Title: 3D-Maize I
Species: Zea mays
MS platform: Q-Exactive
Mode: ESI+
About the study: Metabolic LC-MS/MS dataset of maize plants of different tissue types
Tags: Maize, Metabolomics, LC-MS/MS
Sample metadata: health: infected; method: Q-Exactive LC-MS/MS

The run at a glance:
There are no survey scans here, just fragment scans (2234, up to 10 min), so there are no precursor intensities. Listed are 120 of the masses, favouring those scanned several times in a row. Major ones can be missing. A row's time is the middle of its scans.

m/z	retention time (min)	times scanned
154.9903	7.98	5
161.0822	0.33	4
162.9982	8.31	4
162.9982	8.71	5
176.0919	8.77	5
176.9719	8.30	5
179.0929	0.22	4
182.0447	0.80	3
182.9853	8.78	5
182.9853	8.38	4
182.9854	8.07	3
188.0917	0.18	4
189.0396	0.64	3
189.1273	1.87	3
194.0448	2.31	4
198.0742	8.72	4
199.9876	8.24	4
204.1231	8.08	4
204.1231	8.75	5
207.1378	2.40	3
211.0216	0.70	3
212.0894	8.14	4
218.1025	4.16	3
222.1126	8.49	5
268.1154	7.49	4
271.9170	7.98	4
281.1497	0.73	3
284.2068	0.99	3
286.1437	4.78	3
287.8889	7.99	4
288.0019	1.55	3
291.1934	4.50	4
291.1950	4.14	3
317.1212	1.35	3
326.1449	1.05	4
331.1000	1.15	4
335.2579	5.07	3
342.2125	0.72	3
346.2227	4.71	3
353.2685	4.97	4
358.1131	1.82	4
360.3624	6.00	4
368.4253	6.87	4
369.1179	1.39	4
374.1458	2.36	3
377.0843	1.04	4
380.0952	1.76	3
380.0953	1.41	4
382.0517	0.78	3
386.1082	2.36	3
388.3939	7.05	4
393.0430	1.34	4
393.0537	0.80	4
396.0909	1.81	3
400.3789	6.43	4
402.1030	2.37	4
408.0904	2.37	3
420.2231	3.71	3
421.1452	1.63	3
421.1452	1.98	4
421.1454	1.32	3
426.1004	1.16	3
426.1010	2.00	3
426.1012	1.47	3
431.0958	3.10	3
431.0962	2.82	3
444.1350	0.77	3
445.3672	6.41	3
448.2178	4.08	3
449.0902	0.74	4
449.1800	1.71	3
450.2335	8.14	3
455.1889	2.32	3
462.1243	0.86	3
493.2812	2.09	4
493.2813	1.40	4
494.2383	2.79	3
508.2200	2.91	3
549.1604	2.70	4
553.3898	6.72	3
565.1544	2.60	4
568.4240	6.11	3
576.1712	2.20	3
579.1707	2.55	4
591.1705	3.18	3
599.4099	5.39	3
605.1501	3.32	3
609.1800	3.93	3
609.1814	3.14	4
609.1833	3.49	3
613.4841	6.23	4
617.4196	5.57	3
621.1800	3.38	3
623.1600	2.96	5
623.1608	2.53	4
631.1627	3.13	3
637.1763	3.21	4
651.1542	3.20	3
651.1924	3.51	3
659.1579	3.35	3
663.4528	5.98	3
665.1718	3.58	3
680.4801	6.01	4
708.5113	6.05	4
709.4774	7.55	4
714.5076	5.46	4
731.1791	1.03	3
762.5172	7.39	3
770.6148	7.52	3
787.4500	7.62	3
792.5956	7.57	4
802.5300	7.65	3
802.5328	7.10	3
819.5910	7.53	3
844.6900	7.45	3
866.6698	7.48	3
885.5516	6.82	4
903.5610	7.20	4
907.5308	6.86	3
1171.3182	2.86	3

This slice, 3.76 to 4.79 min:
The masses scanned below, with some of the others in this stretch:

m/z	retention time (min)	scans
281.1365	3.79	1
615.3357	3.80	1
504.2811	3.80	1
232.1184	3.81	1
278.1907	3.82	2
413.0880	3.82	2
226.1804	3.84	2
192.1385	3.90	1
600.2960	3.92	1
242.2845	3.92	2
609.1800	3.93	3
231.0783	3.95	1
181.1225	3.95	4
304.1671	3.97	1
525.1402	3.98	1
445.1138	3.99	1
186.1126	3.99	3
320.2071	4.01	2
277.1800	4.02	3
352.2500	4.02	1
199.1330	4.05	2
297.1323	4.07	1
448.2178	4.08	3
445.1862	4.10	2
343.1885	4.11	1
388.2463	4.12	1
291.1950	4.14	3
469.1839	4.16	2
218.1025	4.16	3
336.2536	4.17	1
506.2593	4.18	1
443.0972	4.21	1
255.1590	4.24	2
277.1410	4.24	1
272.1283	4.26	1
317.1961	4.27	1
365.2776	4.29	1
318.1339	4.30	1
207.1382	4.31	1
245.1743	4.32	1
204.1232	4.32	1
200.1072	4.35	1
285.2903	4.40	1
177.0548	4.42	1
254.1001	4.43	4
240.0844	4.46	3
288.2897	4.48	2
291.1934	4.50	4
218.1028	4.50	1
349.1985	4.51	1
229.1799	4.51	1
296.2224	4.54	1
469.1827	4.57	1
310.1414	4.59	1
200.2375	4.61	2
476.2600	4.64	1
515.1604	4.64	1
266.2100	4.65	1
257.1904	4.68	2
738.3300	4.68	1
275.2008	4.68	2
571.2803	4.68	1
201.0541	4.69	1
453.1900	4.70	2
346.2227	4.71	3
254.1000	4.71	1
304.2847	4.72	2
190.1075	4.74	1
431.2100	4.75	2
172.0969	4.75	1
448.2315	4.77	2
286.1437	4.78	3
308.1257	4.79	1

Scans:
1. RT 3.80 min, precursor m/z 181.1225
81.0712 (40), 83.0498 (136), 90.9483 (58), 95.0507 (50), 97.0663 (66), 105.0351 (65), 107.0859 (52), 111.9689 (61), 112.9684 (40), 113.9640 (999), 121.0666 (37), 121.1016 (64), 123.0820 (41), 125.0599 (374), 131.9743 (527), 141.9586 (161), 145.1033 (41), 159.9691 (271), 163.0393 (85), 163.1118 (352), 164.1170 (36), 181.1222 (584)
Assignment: Composition C11H17O2+; not identified further. A better scan would help confirm this. Much of the strong signal is not assigned to this ion.

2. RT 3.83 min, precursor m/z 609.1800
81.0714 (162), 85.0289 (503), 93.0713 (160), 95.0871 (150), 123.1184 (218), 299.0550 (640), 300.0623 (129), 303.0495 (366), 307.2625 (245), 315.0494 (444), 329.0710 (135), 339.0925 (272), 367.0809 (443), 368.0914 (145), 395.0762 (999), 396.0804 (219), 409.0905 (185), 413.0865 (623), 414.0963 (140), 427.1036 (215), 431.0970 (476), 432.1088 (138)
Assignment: Composition C28H33O15+; not identified further. Likely class: Flavonoids.
Assigned peaks:
431.0970 C21H19O10+ (C7H14O5 lost)
427.1036 C22H19O9+ (C6H14O6 lost)
414.0963 C21H18O9+•
413.0865 C21H17O9+ (C7H16O6 lost)
367.0809 C20H15O7+
339.0925 C12H19O11+
329.0710 C10H17O12+
315.0494 C16H11O7+
303.0495 C15H11O7+
300.0623 C16H12O6+•
299.0550 C16H11O6+
85.0289 C4H5O2+

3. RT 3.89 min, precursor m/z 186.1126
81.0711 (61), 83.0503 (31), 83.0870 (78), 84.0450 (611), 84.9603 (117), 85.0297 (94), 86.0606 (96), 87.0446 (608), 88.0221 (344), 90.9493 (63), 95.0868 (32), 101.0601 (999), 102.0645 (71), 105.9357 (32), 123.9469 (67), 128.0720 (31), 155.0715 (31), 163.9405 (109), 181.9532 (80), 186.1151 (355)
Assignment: Tentative composition C9H16NO3+.
Assigned peaks:
101.0601 C5H9O2+ (C4H7NO lost)
87.0446 C4H7O2+ (C5H9NO lost)
86.0606 C4H8NO+ (C5H8O2 lost)
84.0450 C4H6NO+ (C5H10O2 lost)

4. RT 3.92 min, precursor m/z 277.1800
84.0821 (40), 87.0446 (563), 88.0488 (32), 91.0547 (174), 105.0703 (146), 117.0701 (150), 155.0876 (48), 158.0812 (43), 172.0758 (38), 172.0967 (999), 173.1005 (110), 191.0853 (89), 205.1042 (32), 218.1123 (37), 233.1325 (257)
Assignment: Tentative composition C17H25O3+. This spectrum alone may not be enough to confirm it. Much of the strong signal is not assigned to this ion.

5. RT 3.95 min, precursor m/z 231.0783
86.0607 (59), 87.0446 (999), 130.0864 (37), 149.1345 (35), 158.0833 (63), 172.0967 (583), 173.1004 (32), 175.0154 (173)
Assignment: Tentative composition C12H16KO2+. This ion alone may not settle the call.
Assigned peaks:
175.0154 C8H8KO2+ (C4H8 lost)
87.0446 C4H7O2+ (C8H9K lost)

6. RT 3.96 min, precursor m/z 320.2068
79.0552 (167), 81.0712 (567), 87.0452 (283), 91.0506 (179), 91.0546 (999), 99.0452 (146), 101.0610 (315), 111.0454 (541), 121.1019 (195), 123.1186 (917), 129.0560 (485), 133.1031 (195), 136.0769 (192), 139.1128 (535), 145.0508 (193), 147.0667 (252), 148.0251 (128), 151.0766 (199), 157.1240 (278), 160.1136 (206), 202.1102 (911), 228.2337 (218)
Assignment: Tentative composition C15H30NO6+. This spectrum alone may not be enough to confirm it.

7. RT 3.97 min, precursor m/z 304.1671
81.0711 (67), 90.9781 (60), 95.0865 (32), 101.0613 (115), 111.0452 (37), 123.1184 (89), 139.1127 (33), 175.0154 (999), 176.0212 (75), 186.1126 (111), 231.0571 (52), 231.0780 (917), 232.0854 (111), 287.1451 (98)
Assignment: Ion C14H27NO4P+, likely [M+NH4]+ of C14H23O4P; structure open.
Structure candidates for C14H23O4P [M+NH4]+, most likely first:
dibutyl phenyl phosphate, CCCCOP(=O)(OCCCC)Oc1ccccc1: 0.10
(2,4-ditert-butylphenyl) dihydrogen phosphate, CC(C)(C)c1ccc(OP(=O)(O)O)c(C(C)(C)C)c1: 0.09
(3,5-ditert-butylphenyl) dihydrogen phosphate, CC(C)(C)c1cc(OP(=O)(O)O)cc(C(C)(C)C)c1: 0.05
something else: 0.76
Assigned peaks:
231.0780 C10H16O4P+ (C4H11N lost)
175.0154 C6H8O4P+ (C8H19N lost)

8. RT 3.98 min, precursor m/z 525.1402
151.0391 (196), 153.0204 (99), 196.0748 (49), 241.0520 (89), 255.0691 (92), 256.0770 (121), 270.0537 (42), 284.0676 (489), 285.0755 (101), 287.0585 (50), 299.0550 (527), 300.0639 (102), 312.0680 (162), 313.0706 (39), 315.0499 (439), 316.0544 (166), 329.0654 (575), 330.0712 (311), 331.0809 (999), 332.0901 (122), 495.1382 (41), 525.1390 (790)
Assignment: Ion C27H25O11+, likely [M+H]+ of C27H24O11; structure open.
Structure candidates for C27H24O11 [M+H]+, most likely first:
COc1cc(C(=O)C(CO)Oc2c(OC)cc(-c3cc(=O)c4c(O)cc(O)cc4o3)cc2OC)ccc1O (in silico): 0.20
something else: 0.80
Assigned peaks:
525.1390 C27H25O11+ (precursor)
332.0901 C17H16O7+•
331.0809 C17H15O7+ (C10H10O4 lost)
329.0654 C17H13O7+ (C10H12O4 lost)
315.0499 C16H11O7+
300.0639 C16H12O6+•
299.0550 C16H11O6+
285.0755 C16H13O5+
284.0676 C16H12O5+•
151.0391 C8H7O3+

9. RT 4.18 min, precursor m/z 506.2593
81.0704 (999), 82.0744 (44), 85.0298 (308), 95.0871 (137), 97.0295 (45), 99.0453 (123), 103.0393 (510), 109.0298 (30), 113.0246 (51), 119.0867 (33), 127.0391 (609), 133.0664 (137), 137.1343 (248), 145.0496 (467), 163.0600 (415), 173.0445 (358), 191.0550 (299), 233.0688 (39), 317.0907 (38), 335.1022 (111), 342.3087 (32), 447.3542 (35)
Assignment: Ion C23H40NO11+, likely [M+NH4]+ of C23H36O11; structure open.
Assigned peaks:
191.0550 C7H11O6+
173.0445 C7H9O5+
163.0600 C6H11O5+
145.0496 C6H9O4+
127.0391 C6H7O3+
103.0393 C4H7O3+
81.0704 C6H9+

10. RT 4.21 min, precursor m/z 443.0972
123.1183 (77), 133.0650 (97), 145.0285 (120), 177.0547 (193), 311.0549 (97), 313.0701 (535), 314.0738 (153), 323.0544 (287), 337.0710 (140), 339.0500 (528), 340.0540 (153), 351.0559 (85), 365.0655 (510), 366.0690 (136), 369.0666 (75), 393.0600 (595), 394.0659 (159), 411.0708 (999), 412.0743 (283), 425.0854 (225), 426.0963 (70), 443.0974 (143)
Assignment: Ion C22H19O10+, likely [M+H]+ of C22H18O10; structure open.
Assigned peaks:
443.0974 C22H19O10+ (precursor)
411.0708 C21H15O9+ (CH4O lost)
393.0600 C21H13O8+
365.0655 C20H13O7+ (C2H6O3 lost)
339.0500 C18H11O7+ (C4H8O3 lost)
337.0710 C19H13O6+ (C3H6O4 lost)
323.0544 C18H11O6+ (C4H8O4 lost)
313.0701 C17H13O6+ (C5H6O4 lost)
311.0549 C17H11O6+ (C5H8O4 lost)
177.0547 C10H9O3+
145.0285 C9H5O2+
133.0650 C9H9O+

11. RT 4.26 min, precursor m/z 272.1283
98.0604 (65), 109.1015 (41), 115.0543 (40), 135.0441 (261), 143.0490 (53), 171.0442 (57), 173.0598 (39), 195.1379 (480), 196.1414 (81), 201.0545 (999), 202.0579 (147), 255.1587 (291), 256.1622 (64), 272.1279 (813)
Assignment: Composition C16H18NO3+; not identified further. Likely class: Benzodioxoles.
Assigned peaks:
272.1279 C16H18NO3+ (precursor)
201.0545 C12H9O3+ (C4H9N lost)
171.0442 C11H7O2+ (C5H11NO lost)
143.0490 C10H7O+ (C6H11NO2 lost)
135.0441 C8H7O2+ (C8H11NO lost)
109.1015 C8H13+ (C8H5NO3 lost)
98.0604 C5H8NO+ (C11H10O2 lost)

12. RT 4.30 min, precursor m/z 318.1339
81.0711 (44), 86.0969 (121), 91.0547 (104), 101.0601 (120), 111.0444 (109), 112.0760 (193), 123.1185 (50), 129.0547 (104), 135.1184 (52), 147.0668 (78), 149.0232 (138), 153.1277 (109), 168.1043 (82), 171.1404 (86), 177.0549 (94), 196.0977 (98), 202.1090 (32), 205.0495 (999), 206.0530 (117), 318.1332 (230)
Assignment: Tentatively Piperodione, O=C(CCC(=O)c1ccc2c(c1)OCO2)C(=O)N1CCCCC1 (C17H19NO5, [M+H]+).
Structure candidates for C17H19NO5 [M+H]+, most likely first:
Piperodione, O=C(CCC(=O)c1ccc2c(c1)OCO2)C(=O)N1CCCCC1: 0.69
something else: 0.31
Assigned peaks:
318.1332 C17H20NO5+ (precursor)
205.0495 C11H9O4+ (C6H11NO lost)
196.0977 C10H14NO3+ (C7H6O2 lost)
177.0549 C10H9O3+ (C7H11NO2 lost)
149.0232 C8H5O3+ (C9H15NO2 lost)
129.0547 C6H9O3+ (C11H11NO2 lost)
112.0760 C6H10NO+
111.0444 C6H7O2+
101.0601 C5H9O2+
91.0547 C7H7+
86.0969 C5H12N+

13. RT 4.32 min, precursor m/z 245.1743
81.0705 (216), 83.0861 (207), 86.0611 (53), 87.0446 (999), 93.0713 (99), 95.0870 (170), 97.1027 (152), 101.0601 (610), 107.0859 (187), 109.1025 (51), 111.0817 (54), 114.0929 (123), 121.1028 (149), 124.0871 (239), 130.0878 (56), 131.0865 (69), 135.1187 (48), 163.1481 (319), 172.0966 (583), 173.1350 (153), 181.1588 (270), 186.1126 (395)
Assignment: Composition C13H25O4+; not identified further. This ion alone may not settle the call.
Assigned peaks:
181.1588 C12H21O+ (CH2O2 + H2O lost)
163.1481 C12H19+
131.0865 C10H11+
107.0859 C8H11+
101.0601 C5H9O2+ (C8H16O2 lost)
87.0446 C4H7O2+ (C9H18O2 lost)
83.0861 C6H11+ (C7H14O4 lost)
81.0705 C6H9+ (C7H16O4 lost)

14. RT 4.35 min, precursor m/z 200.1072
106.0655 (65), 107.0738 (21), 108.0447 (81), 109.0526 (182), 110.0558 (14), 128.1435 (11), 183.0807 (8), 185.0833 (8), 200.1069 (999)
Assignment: Ion C13H14NO+, likely [M+H]+ of C13H13NO; structure open.
Assigned peaks:
200.1069 C13H14NO+ (precursor)
183.0807 C13H11O+ (NH3 lost)
109.0526 C6H7NO+•
108.0447 C6H6NO+ (C7H8 lost)
107.0738 C7H9N+•
106.0655 C7H8N+ (C6H6O lost)

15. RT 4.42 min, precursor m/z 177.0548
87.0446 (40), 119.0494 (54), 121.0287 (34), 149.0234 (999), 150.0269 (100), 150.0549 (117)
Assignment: Tentative composition C10H9O3+.
Assigned peaks:
149.0234 C8H5O3+ (C2H4 lost)
119.0494 C8H7O+ (C2H2O2 lost)

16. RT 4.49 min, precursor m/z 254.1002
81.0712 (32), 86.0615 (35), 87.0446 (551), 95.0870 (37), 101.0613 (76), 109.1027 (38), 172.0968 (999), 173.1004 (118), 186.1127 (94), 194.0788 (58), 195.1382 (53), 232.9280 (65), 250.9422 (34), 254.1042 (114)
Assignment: Ion C10H17NNaO5+, likely [M+Na]+ of C10H17NO5; structure open. Likely class: Carboxylic acids and derivatives. This ion alone may not settle the call.
Assigned peaks:
194.0788 C8H13NNaO3+ (C2H4O2 lost)
186.1127 C9H16NO3+ (CHNaO2 lost)
172.0968 C8H14NO3+ (C2H3NaO2 lost)
87.0446 C4H7O2+ (C6H10NNaO3 lost)

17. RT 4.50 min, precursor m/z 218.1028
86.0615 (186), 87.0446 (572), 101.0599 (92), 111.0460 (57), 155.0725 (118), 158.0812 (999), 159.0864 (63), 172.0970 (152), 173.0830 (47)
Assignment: Ion C9H16NO5+, likely [M+H]+ of C9H15NO5; structure open. Likely class: Carboxylic acids and derivatives.
Structure candidates for C9H15NO5 [M+H]+, most likely first:
2-[2-acetyloxyethyl(formyl)amino]ethyl acetate, CC(=O)OCCN(C=O)CCOC(C)=O: 0.11
something else: 0.89
Assigned peaks:
172.0970 C8H14NO3+ (CH2O2 lost)
158.0812 C7H12NO3+ (C2H4O2 lost)
101.0599 C5H9O2+ (C4H7NO3 lost)
87.0446 C4H7O2+ (C5H9NO3 lost)

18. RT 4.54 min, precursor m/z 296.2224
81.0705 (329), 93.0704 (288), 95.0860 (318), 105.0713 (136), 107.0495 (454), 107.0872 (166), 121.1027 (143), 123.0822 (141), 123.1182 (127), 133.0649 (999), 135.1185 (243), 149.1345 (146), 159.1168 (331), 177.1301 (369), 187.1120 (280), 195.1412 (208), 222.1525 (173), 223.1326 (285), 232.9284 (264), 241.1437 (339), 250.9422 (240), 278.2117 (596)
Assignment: Composition C17H30NO3+; not identified further.
Assigned peaks:
278.2117 C17H28NO2+ (H2O lost)
223.1326 C13H19O3+ (C4H11N lost)
159.1168 C12H15+
133.0649 C9H9O+
107.0495 C7H7O+ (C10H23NO2 lost)
95.0860 C7H11+
93.0704 C7H9+
81.0705 C6H9+

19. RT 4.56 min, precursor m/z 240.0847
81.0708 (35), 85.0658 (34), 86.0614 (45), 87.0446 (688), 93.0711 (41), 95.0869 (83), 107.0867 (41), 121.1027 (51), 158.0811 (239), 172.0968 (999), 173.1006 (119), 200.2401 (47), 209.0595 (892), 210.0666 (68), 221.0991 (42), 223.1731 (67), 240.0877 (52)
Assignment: Ion C9H15NNaO5+, likely [M+Na]+ of C9H15NO5; structure open. Likely class: Carboxylic acids and derivatives. This ion alone may not settle the call.
Assigned peaks:
172.0968 C8H14NO3+ (CHNaO2 lost)
158.0811 C7H12NO3+ (C2H3NaO2 lost)
107.0867 C8H11+ (CH4NNaO5 lost)
87.0446 C4H7O2+ (C5H8NNaO3 lost)

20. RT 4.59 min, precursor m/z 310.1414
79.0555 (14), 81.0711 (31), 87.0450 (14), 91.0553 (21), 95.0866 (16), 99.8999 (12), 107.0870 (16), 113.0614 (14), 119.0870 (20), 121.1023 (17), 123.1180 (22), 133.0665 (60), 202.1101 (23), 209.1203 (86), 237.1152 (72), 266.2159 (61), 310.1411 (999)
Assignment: Composition C17H21NNaO3+; not identified further. This ion alone may not settle the call.

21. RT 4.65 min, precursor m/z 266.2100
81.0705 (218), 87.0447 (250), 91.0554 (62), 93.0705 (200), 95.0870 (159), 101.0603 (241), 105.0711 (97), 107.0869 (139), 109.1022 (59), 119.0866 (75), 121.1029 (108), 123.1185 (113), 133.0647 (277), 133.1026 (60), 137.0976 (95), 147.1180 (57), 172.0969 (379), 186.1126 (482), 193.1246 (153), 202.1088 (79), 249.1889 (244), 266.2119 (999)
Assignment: Low-mass fragments fit 101.0603 C5H9O2+, 87.0447 C4H7O2+.

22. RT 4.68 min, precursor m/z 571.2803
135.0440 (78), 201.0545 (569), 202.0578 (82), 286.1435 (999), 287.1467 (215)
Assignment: Composition C34H39N2O6+; not identified further. Likely class: Benzodioxoles.
Assigned peaks:
286.1435 C17H20NO3+
201.0545 C12H9O3+
135.0440 C8H7O2+

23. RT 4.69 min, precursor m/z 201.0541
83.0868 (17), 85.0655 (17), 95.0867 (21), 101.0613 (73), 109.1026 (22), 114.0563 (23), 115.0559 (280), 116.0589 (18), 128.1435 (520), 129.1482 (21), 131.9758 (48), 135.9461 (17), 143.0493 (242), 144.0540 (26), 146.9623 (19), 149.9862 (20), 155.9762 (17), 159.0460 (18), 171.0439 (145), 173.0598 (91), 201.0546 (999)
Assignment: Composition C12H9O3+; not identified further.

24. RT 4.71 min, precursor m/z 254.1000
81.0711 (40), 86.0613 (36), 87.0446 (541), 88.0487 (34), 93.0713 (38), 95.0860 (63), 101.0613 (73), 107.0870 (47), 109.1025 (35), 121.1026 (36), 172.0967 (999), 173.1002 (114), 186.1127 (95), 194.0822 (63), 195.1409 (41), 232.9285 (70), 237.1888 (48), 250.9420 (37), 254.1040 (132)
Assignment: Ion C10H17NNaO5+, likely [M+Na]+ of C10H17NO5; structure open. This ion alone may not settle the call.
Assigned peaks:
194.0822 C10H12NO3+
186.1127 C9H16NO3+ (CHNaO2 lost)
172.0967 C8H14NO3+ (C2H3NaO2 lost)
95.0860 C7H11+ (C3H6NNaO5 lost)
87.0446 C4H7O2+ (C6H10NNaO3 lost)

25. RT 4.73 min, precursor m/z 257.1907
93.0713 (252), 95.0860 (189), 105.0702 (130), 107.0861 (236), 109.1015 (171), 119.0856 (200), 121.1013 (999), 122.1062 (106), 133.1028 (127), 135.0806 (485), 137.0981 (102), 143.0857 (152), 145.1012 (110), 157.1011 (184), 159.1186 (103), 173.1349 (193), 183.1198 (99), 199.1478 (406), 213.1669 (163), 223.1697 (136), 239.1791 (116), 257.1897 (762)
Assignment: Composition C18H25O+; not identified further. Likely class: Prenol lipids.
Assigned peaks:
257.1897 C18H25O+ (precursor)
239.1791 C18H23+ (H2O lost)
199.1478 C15H19+ (C3H6O lost)
157.1011 C12H13+ (C6H12O lost)
145.1012 C11H13+ (C7H12O lost)
143.0857 C11H11+ (C7H14O lost)
135.0806 C9H11O+ (C9H14 lost)
121.1013 C9H13+ (C9H12O lost)
119.0856 C9H11+ (C9H14O lost)
109.1015 C8H13+ (C10H12O lost)
107.0861 C8H11+ (C10H14O lost)
105.0702 C8H9+ (C10H16O lost)
95.0860 C7H11+ (C11H14O lost)

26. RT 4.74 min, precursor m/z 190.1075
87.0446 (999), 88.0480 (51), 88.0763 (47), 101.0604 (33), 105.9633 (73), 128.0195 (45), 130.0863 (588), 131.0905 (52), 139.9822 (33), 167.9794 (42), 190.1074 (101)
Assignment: Composition C8H16NO4+; not identified further.
Assigned peaks:
190.1074 C8H16NO4+ (precursor)
130.0863 C6H12NO2+ (C2H4O2 lost)
88.0763 C4H10NO+ (C4H6O3 lost)
87.0446 C4H7O2+ (C4H9NO2 lost)

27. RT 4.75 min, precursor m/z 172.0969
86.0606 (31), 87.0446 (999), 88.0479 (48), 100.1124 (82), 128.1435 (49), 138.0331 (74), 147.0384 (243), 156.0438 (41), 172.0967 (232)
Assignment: Composition C8H14NO3+; not identified further.
Assigned peaks:
172.0967 C8H14NO3+ (precursor)
100.1124 C6H14N+ (C2O3 lost)
87.0446 C4H7O2+ (C4H7NO lost)

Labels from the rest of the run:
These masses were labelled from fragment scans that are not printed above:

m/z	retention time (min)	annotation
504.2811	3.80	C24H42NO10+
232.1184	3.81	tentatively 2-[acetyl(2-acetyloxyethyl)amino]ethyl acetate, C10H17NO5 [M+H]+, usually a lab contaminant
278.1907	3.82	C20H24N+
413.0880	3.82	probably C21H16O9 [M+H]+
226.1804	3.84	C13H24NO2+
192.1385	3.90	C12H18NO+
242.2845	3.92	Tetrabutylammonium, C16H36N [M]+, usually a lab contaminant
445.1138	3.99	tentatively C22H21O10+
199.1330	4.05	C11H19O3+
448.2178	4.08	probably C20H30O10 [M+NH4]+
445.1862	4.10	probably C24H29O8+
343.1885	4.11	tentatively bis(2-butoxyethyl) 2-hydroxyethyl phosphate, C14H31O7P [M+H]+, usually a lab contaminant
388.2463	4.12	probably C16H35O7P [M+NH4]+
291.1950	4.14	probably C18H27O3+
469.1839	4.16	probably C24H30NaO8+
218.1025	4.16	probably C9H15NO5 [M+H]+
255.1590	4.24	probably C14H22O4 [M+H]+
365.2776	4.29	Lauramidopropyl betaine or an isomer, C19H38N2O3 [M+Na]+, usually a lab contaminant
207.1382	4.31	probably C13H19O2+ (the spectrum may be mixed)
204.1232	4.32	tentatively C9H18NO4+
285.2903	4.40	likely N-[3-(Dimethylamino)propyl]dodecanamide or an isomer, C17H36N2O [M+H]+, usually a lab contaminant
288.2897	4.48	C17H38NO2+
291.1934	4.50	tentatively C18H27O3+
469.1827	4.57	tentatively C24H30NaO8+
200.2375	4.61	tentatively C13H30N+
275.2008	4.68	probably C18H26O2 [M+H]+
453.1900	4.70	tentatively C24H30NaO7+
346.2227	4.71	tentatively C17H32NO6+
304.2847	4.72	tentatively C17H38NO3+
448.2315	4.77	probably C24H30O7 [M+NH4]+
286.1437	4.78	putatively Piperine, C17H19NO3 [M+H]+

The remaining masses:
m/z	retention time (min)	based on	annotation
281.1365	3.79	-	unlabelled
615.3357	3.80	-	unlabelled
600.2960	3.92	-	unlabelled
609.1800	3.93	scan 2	C28H33O15+
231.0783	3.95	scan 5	tentatively C12H16KO2+
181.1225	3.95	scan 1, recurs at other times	probably C11H17O2+ (the spectrum may be mixed) (perhaps background, or a peak's tail)
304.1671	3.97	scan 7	probably C14H23O4P [M+NH4]+
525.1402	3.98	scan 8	probably C27H24O11 [M+H]+
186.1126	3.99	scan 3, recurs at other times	tentatively C9H16NO3+ (perhaps background, or a peak's tail)
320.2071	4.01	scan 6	tentatively C15H30NO6+
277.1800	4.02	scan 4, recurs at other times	tentatively C17H25O3+ (the spectrum may be mixed) (perhaps background, or a peak's tail)
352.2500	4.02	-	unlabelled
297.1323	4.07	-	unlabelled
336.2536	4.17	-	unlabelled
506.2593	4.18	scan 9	probably C23H36O11 [M+NH4]+
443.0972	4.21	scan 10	probably C22H18O10 [M+H]+
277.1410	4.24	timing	probably [M+Na]+ of the molecule that gives 255.1590 (C14H22O4)
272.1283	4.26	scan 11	C16H18NO3+
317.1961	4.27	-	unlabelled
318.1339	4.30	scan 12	tentatively Piperodione, C17H19NO5 [M+H]+
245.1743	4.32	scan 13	probably C13H25O4+
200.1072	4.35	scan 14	probably C13H13NO [M+H]+
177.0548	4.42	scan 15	tentatively C10H9O3+
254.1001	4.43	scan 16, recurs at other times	probably C10H17NO5 [M+Na]+ (perhaps background, or a peak's tail)
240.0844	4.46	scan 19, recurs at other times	probably C9H15NO5 [M+Na]+ (perhaps background, or a peak's tail)
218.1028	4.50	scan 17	probably C9H15NO5 [M+H]+
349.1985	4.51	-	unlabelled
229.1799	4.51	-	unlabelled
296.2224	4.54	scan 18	C17H30NO3+
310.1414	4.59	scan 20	probably C17H21NNaO3+
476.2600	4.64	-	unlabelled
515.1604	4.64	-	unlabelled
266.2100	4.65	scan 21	unlabelled
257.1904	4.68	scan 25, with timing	probably [M+H-H2O]+ of the molecule that gives 275.2008 (C18H26O2)
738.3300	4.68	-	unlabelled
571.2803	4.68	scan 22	C34H39N2O6+
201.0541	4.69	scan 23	probably C12H9O3+
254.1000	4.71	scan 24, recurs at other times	probably C10H17NO5 [M+Na]+ (perhaps background, or a peak's tail)
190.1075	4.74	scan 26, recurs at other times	C8H16NO4+ (perhaps background, or a peak's tail)
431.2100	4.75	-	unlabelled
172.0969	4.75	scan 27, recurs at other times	C8H14NO3+ (perhaps background, or a peak's tail)
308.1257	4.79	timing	probably [M+Na]+ of the molecule that gives 286.1437 (putatively Piperine)

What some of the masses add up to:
- At 4.24 min, 2 masses probably come from one molecule, C14H22O4: 255.1590 [M+H]+ and 277.1410 [M+Na]+.
- At 4.68 min, 2 masses probably come from one molecule, C18H26O2: 275.2008 [M+H]+ and 257.1904 [M+H-H2O]+.
- At 4.78 min, 2 masses probably come from one molecule, putatively Piperine (C17H19NO3): 286.1437 [M+H]+ and 308.1257 [M+Na]+.